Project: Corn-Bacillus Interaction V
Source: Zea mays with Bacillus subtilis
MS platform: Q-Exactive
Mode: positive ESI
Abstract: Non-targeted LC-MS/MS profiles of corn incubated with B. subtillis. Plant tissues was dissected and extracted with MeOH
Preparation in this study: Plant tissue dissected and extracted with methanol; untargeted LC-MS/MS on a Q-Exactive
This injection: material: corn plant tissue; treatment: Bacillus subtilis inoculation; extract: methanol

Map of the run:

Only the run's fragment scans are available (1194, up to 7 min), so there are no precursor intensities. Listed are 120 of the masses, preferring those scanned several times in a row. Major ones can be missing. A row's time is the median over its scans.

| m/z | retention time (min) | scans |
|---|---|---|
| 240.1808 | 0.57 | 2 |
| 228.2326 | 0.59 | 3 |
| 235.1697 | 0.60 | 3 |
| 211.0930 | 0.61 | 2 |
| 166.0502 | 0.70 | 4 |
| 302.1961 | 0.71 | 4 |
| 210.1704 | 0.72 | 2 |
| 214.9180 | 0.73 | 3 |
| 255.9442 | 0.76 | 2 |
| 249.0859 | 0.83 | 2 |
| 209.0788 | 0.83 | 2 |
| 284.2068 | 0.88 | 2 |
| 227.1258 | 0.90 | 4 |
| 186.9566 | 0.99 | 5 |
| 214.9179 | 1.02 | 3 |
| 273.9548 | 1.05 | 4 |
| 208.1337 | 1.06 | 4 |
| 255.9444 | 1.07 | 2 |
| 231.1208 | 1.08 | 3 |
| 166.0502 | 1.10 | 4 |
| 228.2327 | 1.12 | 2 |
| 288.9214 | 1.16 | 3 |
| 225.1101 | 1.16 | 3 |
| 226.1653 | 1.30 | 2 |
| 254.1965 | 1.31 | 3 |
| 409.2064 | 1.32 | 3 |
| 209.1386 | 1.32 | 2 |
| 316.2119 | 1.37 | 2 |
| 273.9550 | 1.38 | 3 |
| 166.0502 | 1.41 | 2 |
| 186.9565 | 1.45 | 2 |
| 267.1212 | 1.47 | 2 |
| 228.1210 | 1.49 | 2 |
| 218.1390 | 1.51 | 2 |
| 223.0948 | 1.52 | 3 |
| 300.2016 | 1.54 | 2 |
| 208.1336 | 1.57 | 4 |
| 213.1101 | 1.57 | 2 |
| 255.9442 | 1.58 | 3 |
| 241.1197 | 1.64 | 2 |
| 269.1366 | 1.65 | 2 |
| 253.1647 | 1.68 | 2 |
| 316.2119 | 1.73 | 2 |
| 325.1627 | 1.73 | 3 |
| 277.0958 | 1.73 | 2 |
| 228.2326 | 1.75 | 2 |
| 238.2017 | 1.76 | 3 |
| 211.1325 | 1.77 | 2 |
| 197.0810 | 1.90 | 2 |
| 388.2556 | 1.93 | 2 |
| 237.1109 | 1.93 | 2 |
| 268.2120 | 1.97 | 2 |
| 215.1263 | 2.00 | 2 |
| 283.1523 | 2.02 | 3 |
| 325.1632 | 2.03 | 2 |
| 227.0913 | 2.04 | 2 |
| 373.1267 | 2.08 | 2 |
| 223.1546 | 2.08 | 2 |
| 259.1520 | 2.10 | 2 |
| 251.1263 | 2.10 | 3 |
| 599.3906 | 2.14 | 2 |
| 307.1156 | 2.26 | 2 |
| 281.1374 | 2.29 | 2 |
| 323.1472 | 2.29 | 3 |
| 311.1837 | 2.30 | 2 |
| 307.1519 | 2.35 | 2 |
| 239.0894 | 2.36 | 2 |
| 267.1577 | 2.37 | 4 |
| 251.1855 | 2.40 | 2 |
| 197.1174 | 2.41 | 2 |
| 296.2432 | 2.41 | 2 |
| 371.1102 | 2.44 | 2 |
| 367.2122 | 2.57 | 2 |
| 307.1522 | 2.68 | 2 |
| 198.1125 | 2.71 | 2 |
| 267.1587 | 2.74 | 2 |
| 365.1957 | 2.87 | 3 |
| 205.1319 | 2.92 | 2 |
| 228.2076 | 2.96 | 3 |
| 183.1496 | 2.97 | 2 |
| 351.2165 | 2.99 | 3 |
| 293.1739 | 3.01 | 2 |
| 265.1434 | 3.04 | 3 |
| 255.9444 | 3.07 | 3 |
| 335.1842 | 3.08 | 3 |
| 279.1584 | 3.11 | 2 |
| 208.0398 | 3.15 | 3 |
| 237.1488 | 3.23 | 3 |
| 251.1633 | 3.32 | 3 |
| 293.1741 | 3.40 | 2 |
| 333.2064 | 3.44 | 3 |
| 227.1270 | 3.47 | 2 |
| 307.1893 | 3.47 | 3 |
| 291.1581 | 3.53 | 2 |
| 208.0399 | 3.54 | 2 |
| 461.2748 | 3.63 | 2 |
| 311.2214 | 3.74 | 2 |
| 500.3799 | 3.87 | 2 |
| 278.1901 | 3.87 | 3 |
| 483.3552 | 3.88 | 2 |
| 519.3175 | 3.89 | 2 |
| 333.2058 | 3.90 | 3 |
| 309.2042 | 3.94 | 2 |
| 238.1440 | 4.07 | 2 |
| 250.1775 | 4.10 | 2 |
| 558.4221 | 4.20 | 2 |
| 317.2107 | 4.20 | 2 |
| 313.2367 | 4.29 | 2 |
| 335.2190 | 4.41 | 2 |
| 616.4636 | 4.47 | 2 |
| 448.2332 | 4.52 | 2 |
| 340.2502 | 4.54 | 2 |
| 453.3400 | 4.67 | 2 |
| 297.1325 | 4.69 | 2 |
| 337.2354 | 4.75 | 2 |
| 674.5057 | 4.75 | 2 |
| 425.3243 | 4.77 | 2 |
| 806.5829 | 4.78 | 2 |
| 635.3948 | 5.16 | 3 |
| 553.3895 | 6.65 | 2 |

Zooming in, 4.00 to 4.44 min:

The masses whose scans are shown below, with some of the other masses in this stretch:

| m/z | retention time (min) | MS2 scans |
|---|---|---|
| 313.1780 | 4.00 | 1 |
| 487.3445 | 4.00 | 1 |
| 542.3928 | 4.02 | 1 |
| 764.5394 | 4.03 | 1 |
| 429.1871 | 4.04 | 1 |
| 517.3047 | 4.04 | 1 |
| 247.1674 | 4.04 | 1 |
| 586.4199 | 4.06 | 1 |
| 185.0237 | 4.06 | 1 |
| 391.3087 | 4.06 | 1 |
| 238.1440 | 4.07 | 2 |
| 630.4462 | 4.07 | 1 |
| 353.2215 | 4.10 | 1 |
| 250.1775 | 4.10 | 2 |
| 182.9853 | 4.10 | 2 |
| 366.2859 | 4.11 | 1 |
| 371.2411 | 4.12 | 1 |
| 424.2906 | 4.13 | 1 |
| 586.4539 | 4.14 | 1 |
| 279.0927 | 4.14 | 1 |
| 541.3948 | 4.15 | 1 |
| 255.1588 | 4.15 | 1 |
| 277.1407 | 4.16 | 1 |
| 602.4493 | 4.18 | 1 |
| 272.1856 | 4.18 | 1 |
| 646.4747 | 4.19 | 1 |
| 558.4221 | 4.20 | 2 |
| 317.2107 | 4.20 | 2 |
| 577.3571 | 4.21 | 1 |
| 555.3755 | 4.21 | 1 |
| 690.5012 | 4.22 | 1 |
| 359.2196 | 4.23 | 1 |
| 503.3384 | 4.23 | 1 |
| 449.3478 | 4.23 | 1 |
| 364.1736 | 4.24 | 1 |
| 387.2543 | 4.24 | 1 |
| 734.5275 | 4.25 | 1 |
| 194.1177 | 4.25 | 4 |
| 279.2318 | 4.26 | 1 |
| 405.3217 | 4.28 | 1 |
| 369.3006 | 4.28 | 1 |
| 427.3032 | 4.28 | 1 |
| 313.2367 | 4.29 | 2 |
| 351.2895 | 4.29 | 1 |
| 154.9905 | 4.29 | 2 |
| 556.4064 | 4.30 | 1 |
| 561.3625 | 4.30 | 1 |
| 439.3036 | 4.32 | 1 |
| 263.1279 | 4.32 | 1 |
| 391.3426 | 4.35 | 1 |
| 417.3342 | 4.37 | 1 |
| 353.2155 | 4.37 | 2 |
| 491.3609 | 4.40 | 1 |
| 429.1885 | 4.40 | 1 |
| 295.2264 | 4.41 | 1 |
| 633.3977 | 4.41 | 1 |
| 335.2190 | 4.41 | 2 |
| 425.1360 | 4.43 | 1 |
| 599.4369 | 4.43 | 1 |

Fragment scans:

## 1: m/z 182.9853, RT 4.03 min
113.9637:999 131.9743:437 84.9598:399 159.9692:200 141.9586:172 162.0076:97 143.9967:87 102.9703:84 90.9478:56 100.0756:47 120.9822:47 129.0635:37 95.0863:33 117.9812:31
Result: Reads as inorganic or metal-containing ion. Estimated probability 0.80.

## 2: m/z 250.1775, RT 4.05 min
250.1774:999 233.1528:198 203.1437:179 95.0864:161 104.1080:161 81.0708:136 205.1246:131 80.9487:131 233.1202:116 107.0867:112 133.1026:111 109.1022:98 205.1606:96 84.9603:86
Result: Ion formula C13H25NNaO2+; adduct and structure open. Another ion of the same compound would help confirm this.

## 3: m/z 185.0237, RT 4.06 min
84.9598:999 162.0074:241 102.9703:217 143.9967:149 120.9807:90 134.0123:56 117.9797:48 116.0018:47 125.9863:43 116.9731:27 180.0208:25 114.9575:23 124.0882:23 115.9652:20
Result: Probably not a sample metabolite as such: calcium adduct ion, CaC5H9N2O3+. Estimated probability 0.93.

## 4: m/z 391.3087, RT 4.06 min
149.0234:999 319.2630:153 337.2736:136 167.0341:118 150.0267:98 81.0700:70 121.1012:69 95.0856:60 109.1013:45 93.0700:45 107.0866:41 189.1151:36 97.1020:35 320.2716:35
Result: Fragments with one fitting formula: 121.1012 C9H13+, 95.0856 C7H11+, 81.0700 C6H9+. Formula: undetermined. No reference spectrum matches.

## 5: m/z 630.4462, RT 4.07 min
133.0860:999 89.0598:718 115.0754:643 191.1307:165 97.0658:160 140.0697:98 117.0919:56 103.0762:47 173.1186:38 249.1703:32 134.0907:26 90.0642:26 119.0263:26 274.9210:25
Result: Fragments with one fitting formula: 117.0919 C6H13O2+, 97.0658 C6H9O+, 89.0598 C4H9O2+. Commonly read as 89.0598 (polyethylene glycol unit), though other structures fit. Tentative formulas, best first: C32H66NNaO7P+, score 0.19. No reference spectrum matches.

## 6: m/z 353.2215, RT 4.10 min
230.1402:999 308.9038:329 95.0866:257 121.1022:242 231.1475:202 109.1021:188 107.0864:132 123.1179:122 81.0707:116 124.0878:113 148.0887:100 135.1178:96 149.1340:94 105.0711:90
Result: Fragments with one fitting formula: 123.1179 C9H15+, 121.1022 C9H13+, 109.1021 C8H13+, 107.0864 C8H11+, 95.0866 C7H11+. Formula: undetermined. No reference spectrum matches.

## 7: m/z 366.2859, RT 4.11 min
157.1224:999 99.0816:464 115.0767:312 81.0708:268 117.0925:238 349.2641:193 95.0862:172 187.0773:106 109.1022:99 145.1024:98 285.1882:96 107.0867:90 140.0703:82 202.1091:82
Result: Tentative composition C18H40NO6+. Estimated probability 0.69.
Ranked candidates for C18H36O6 [M+NH4]+: C=CCOCC(C)OCC(C)OCC(C)OCC(C)OCC(C)O: 0.51; none of these: 0.49

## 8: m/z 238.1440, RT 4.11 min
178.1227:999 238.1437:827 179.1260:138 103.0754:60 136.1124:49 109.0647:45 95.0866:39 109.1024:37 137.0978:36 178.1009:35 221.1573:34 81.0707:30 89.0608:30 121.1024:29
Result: Neutral losses: C2H4O2 to 178.1227. C13H20NO3+; most likely C13H19NO3 as [M+H]+. No structure assigned. Estimated probability 0.75.

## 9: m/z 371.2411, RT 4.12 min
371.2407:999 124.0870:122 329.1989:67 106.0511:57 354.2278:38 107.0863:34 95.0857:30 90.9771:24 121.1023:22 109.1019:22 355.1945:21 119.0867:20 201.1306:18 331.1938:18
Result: Tentative composition C18H36NaO6+. Another ion of the same compound would help confirm this.

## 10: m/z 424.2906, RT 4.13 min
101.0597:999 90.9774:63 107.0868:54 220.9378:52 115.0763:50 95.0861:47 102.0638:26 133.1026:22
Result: Fragments with one fitting formula: 115.0763 C6H11O2+, 107.0868 C8H11+. Formula: undetermined. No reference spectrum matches.

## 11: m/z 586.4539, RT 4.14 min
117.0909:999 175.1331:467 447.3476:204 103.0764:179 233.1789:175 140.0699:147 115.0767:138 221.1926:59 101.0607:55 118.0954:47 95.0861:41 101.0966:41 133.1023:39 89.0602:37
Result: C29H64NO10+; most likely C29H60O10 as [M+NH4]+. No structure assigned. Estimated probability 0.81. Class: Organooxygen compounds. A better scan would help confirm this.
Ranked candidates for C29H60O10 [M+NH4]+: CCOCC(C)OCC(C)OCC(C)OCC(C)OCC(C)OCC(C)OCC(C)OCC(C)OCC(C)O: 0.28; CCOC(C)COC(C)COC(C)COC(C)COC(C)COC(C)COC(C)COC(C)COC(C)CO: 0.22; none of these: 0.50

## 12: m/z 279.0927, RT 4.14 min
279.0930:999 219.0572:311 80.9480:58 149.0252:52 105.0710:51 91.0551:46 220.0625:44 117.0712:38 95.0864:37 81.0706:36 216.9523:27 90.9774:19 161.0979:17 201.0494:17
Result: Assigned product ions: 219.0572 C11H11N2OS+, 117.0712 C9H9+, 105.0710 C8H9+, 95.0864 C7H11+, 91.0551 C7H7+, 81.0706 C6H9+. Tentative composition C12H15N4O2S+. Estimated probability 0.58. Class: Quinolines and derivatives.

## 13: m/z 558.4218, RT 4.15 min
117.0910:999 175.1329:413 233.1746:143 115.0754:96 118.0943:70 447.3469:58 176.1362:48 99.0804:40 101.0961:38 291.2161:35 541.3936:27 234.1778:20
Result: [M+NH4]+ of C27H56O10; best candidate, uncertain: PPG (9), CC(O)COC(C)COC(C)COC(C)COC(C)COC(C)COC(C)COC(C)COC(C)CO. Estimated probability 0.67. Class: Organooxygen compounds.
Ranked candidates for C27H56O10 [M+NH4]+: PPG (9), CC(O)COC(C)COC(C)COC(C)COC(C)COC(C)COC(C)COC(C)COC(C)CO: 0.67; none of these: 0.33

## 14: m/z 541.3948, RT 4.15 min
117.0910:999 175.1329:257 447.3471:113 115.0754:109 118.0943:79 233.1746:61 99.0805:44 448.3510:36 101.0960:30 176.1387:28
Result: Comes out with scan 13, and together they fit one molecule, C27H56O10, as [M+NH4]+ there and [M+H]+ here. [M+H]+ of C27H56O10; best candidate, uncertain: PPG (9), CC(O)COC(C)COC(C)COC(C)COC(C)COC(C)COC(C)COC(C)COC(C)CO. Estimated probability 0.67. Class: Organooxygen compounds.
Ranked candidates for C27H56O10 [M+H]+: PPG (9), CC(O)COC(C)COC(C)COC(C)COC(C)COC(C)COC(C)COC(C)COC(C)CO: 0.67; none of these: 0.33

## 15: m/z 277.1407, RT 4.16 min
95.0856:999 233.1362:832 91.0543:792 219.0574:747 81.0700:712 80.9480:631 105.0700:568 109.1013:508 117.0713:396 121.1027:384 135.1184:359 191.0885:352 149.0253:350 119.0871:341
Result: Fragments with one fitting formula: 109.1013 C8H13+, 105.0700 C8H9+, 95.0856 C7H11+, 91.0543 C7H7+, 81.0700 C6H9+. Commonly read as 91.0543 (benzyl or tropylium), though other structures fit. Formula: undetermined. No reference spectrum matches.

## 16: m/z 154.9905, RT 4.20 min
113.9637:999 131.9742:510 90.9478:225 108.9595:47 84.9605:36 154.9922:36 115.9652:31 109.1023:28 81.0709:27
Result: Reads as inorganic or metal-containing ion. Estimated probability 0.80.

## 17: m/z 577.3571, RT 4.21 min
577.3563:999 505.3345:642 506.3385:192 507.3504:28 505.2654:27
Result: Tentative composition C27H54NaO11+. A better scan would help confirm this. Estimated probability 0.73.
Ranked candidates for C27H54O11 [M+Na]+: CCCCCCCCOCCOCCOCCOCCOCCOCCOCCOCCOCCC(=O)O: 0.32; none of these: 0.68

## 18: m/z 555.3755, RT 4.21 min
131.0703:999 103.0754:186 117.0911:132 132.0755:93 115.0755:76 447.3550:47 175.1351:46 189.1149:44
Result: Peaks explained: 131.0703 C6H11O3+, 117.0911 C6H13O2+, 103.0754 C5H11O2+. C27H55O11+; most likely C27H54O11 as [M+H]+. No structure assigned. Estimated probability 0.85.
Ranked candidates for C27H54O11 [M+H]+: CC(O)COC(C)COC(C)COC(C)COC(C)COC(C)COC(C)COC(C)COC(C)C(=O)O (in silico): 0.14; CC(O)COC(C)COC(C)COC(C)C(=O)OC(C)COC(C)COC(C)COC(C)COC(C)CO: 0.08; CC(O)COC(C)COC(C)COC(C)COC(C)COC(C)COC(C)COC(C)COCCC(=O)O: 0.07; none of these: 0.71

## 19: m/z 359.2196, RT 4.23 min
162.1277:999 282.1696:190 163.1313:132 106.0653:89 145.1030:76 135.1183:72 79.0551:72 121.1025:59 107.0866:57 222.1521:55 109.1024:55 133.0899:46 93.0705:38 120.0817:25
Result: Ion formula C20H32NaO4+; adduct and structure open. Another ion of the same compound would help confirm this. Some main peaks are unassigned, so the spectrum may be mixed.

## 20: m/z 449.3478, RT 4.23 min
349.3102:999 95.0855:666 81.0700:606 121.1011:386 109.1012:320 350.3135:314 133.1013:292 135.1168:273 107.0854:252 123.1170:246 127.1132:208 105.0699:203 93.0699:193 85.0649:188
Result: Fragments with one fitting formula: 133.1013 C10H13+, 121.1011 C9H13+, 109.1012 C8H13+, 95.0855 C7H11+, 81.0700 C6H9+. Tentative formulas, best first: C24H49O7+, score 0.39. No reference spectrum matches.

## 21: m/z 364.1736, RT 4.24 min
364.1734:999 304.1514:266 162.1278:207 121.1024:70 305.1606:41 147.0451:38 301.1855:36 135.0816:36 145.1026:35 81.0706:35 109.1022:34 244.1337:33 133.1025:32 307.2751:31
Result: Neutral losses: C2H4O2 to 304.1514. Tentative composition C17H27NNaO6+. A better scan would help confirm this. Estimated probability 0.69.

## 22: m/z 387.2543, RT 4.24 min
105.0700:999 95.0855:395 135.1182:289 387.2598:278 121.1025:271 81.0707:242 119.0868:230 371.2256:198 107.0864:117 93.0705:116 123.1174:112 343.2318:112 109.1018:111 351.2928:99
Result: Fragments with one fitting formula: 121.1025 C9H13+, 119.0868 C9H11+, 105.0700 C8H9+, 95.0855 C7H11+, 81.0707 C6H9+. Formula: undetermined. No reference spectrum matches. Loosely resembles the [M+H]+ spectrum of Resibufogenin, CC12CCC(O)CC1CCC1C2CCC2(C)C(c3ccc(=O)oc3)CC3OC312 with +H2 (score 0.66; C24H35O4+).

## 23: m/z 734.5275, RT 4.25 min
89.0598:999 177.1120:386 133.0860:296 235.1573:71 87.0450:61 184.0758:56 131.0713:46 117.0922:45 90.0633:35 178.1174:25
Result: Peaks explained: 184.0758 C12H10NO+, 177.1120 C8H17O4+, 133.0860 C6H13O3+, 131.0713 C6H11O3+, 89.0598 C4H9O2+, 87.0450 C4H7O2+. C35H76NO14+; most likely C35H72O14 as [M+NH4]+. No structure assigned. Estimated probability 0.76.
Ranked candidates for C35H72O14 [M+NH4]+: CC(CO)OCC(C)OCC(C)OCC(C)OCC(C)OCC(C)OCC(C)OCC(C)OCC(C)OCCOCCOCCOCCO (in silico): 0.14; CCCCCCCCCOCCOCCOCCOCCOCCOCCOCCOCCOCCOCCOCCOCCOCCO: 0.05; none of these: 0.81

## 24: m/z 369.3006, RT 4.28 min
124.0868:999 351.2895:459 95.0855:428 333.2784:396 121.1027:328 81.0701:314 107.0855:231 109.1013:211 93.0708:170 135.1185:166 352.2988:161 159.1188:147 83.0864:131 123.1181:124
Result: Neutral losses: H2O to 351.2895, 2 H2O to 333.2784. Assigned ions: 351.2895 C22H39O3+, 95.0855 C7H11+. Ion formula C22H41O4+; adduct and structure open. Estimated probability 0.93.

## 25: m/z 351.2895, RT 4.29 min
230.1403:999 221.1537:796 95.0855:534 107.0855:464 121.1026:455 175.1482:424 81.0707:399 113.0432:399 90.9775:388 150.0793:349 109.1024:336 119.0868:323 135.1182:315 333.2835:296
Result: Ion formula C22H39O3+; adduct and structure open. A better scan would help confirm this.

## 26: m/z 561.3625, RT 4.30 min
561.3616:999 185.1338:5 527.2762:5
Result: C27H54NaO10+; most likely C27H54O10 as [M+Na]+. No structure assigned. Another ion of the same compound would help confirm this. Estimated probability 0.90.

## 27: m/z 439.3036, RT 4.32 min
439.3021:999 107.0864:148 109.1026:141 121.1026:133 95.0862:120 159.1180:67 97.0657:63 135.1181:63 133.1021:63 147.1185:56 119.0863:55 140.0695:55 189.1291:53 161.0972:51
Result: Fragments with one fitting formula: 159.1180 C12H15+, 135.1181 C10H15+, 107.0864 C8H11+, 97.0657 C6H9O+, 95.0862 C7H11+. Formula: undetermined. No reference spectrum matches.

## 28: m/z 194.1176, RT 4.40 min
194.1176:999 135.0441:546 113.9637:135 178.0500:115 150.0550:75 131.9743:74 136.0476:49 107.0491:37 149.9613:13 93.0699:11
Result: Neutral losses: C3H9N to 135.0441. C11H16NO2+; most likely C11H15NO2 as [M+H]+. No structure assigned. Estimated probability 0.74.

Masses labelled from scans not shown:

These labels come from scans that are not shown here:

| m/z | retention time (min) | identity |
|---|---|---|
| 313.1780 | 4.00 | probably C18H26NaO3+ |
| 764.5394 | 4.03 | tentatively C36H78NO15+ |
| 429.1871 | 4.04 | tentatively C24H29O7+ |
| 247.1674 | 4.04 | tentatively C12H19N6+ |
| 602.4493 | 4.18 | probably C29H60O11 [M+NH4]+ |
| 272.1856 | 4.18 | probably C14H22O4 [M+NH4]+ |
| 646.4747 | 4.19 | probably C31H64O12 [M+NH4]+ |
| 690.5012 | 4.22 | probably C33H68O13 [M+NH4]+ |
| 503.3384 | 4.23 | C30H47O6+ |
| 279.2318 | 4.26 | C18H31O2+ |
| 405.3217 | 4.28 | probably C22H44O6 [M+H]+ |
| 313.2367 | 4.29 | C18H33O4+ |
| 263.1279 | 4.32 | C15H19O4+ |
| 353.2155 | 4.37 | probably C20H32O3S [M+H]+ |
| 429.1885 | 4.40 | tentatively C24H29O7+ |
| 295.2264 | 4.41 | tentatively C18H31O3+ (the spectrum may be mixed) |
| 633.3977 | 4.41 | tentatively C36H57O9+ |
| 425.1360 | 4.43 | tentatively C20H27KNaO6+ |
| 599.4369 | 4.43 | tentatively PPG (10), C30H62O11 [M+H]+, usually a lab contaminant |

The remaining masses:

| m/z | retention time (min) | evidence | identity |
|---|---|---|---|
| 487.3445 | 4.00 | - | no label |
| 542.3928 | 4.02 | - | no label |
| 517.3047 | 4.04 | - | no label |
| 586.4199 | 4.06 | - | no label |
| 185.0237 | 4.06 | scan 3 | probably a calcium adduct ion |
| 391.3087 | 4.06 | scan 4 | no label |
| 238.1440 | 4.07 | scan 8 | probably C13H19NO3 [M+H]+ |
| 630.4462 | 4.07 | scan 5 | no label |
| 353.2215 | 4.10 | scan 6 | no label |
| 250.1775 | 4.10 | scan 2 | probably C13H25NNaO2+ |
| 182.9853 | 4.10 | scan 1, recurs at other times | probably an inorganic or metal-containing ion (perhaps background, or a peak's tail) |
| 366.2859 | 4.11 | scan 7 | tentatively C18H40NO6+ |
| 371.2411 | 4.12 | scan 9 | tentatively C18H36NaO6+ |
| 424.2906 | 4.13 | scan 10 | no label |
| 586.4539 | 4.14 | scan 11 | probably C29H60O10 [M+NH4]+ |
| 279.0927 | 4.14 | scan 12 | tentatively C12H15N4O2S+ |
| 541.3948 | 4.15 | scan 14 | tentatively PPG (9), C27H56O10 [M+H]+, usually a lab contaminant |
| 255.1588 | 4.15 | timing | probably [M+H]+ of the molecule that gives 272.1856 (C14H22O4) |
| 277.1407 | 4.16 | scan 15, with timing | probably [M+Na]+ of the molecule that gives 272.1856 (C14H22O4) |
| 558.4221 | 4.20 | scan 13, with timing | probably [M+NH4]+ of the molecule that gives 541.3948 (tentatively PPG (9)), usually a lab contaminant |
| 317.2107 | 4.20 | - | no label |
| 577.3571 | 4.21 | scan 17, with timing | probably [M+Na]+ of the molecule that gives 555.3755 (C27H54O11) |
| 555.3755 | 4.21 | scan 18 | probably C27H54O11 [M+H]+ |
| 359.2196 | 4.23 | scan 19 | probably C20H32NaO4+ (the spectrum may be mixed) |
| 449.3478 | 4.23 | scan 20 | no label |
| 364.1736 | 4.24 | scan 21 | tentatively C17H27NNaO6+ |
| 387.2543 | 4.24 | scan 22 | no label |
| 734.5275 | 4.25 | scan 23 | probably C35H72O14 [M+NH4]+ |
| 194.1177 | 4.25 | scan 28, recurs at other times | probably C11H15NO2 [M+H]+ (perhaps background, or a peak's tail) |
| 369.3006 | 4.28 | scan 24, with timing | probably [M+H-2H2O]+ of the molecule that gives 405.3217 (C22H44O6) |
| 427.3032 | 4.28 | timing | probably [M+Na]+ of the molecule that gives 405.3217 (C22H44O6) |
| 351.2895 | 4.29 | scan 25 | probably C22H39O3+ |
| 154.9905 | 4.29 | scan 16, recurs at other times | probably an inorganic or metal-containing ion (perhaps background, or a peak's tail) |
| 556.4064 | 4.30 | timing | probably [M+NH4]+ of the molecule that gives 561.3625 (C27H54O10) |
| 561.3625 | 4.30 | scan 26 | probably C27H54O10 [M+Na]+ |
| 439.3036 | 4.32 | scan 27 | no label |
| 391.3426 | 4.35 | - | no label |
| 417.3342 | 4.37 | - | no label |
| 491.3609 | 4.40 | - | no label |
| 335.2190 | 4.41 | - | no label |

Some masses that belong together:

- At 4.15 min, 2 masses probably come from one molecule, tentatively PPG (9) (C27H56O10), usually a lab contaminant: 541.3948 [M+H]+ and 558.4221 [M+NH4]+.
- At 4.18 min, 3 masses probably come from one molecule, C14H22O4: 272.1856 [M+NH4]+, 255.1588 [M+H]+ and 277.1407 [M+Na]+.
- At 4.21 min, 2 masses probably come from one molecule, C27H54O11: 555.3755 [M+H]+ and 577.3571 [M+Na]+.
- At 4.28 min, 3 masses probably come from one molecule, C22H44O6: 405.3217 [M+H]+, 427.3032 [M+Na]+ and 369.3006 [M+H-2H2O]+.
- At 4.30 min, 2 masses probably come from one molecule, C27H54O10: 561.3625 [M+Na]+ and 556.4064 [M+NH4]+.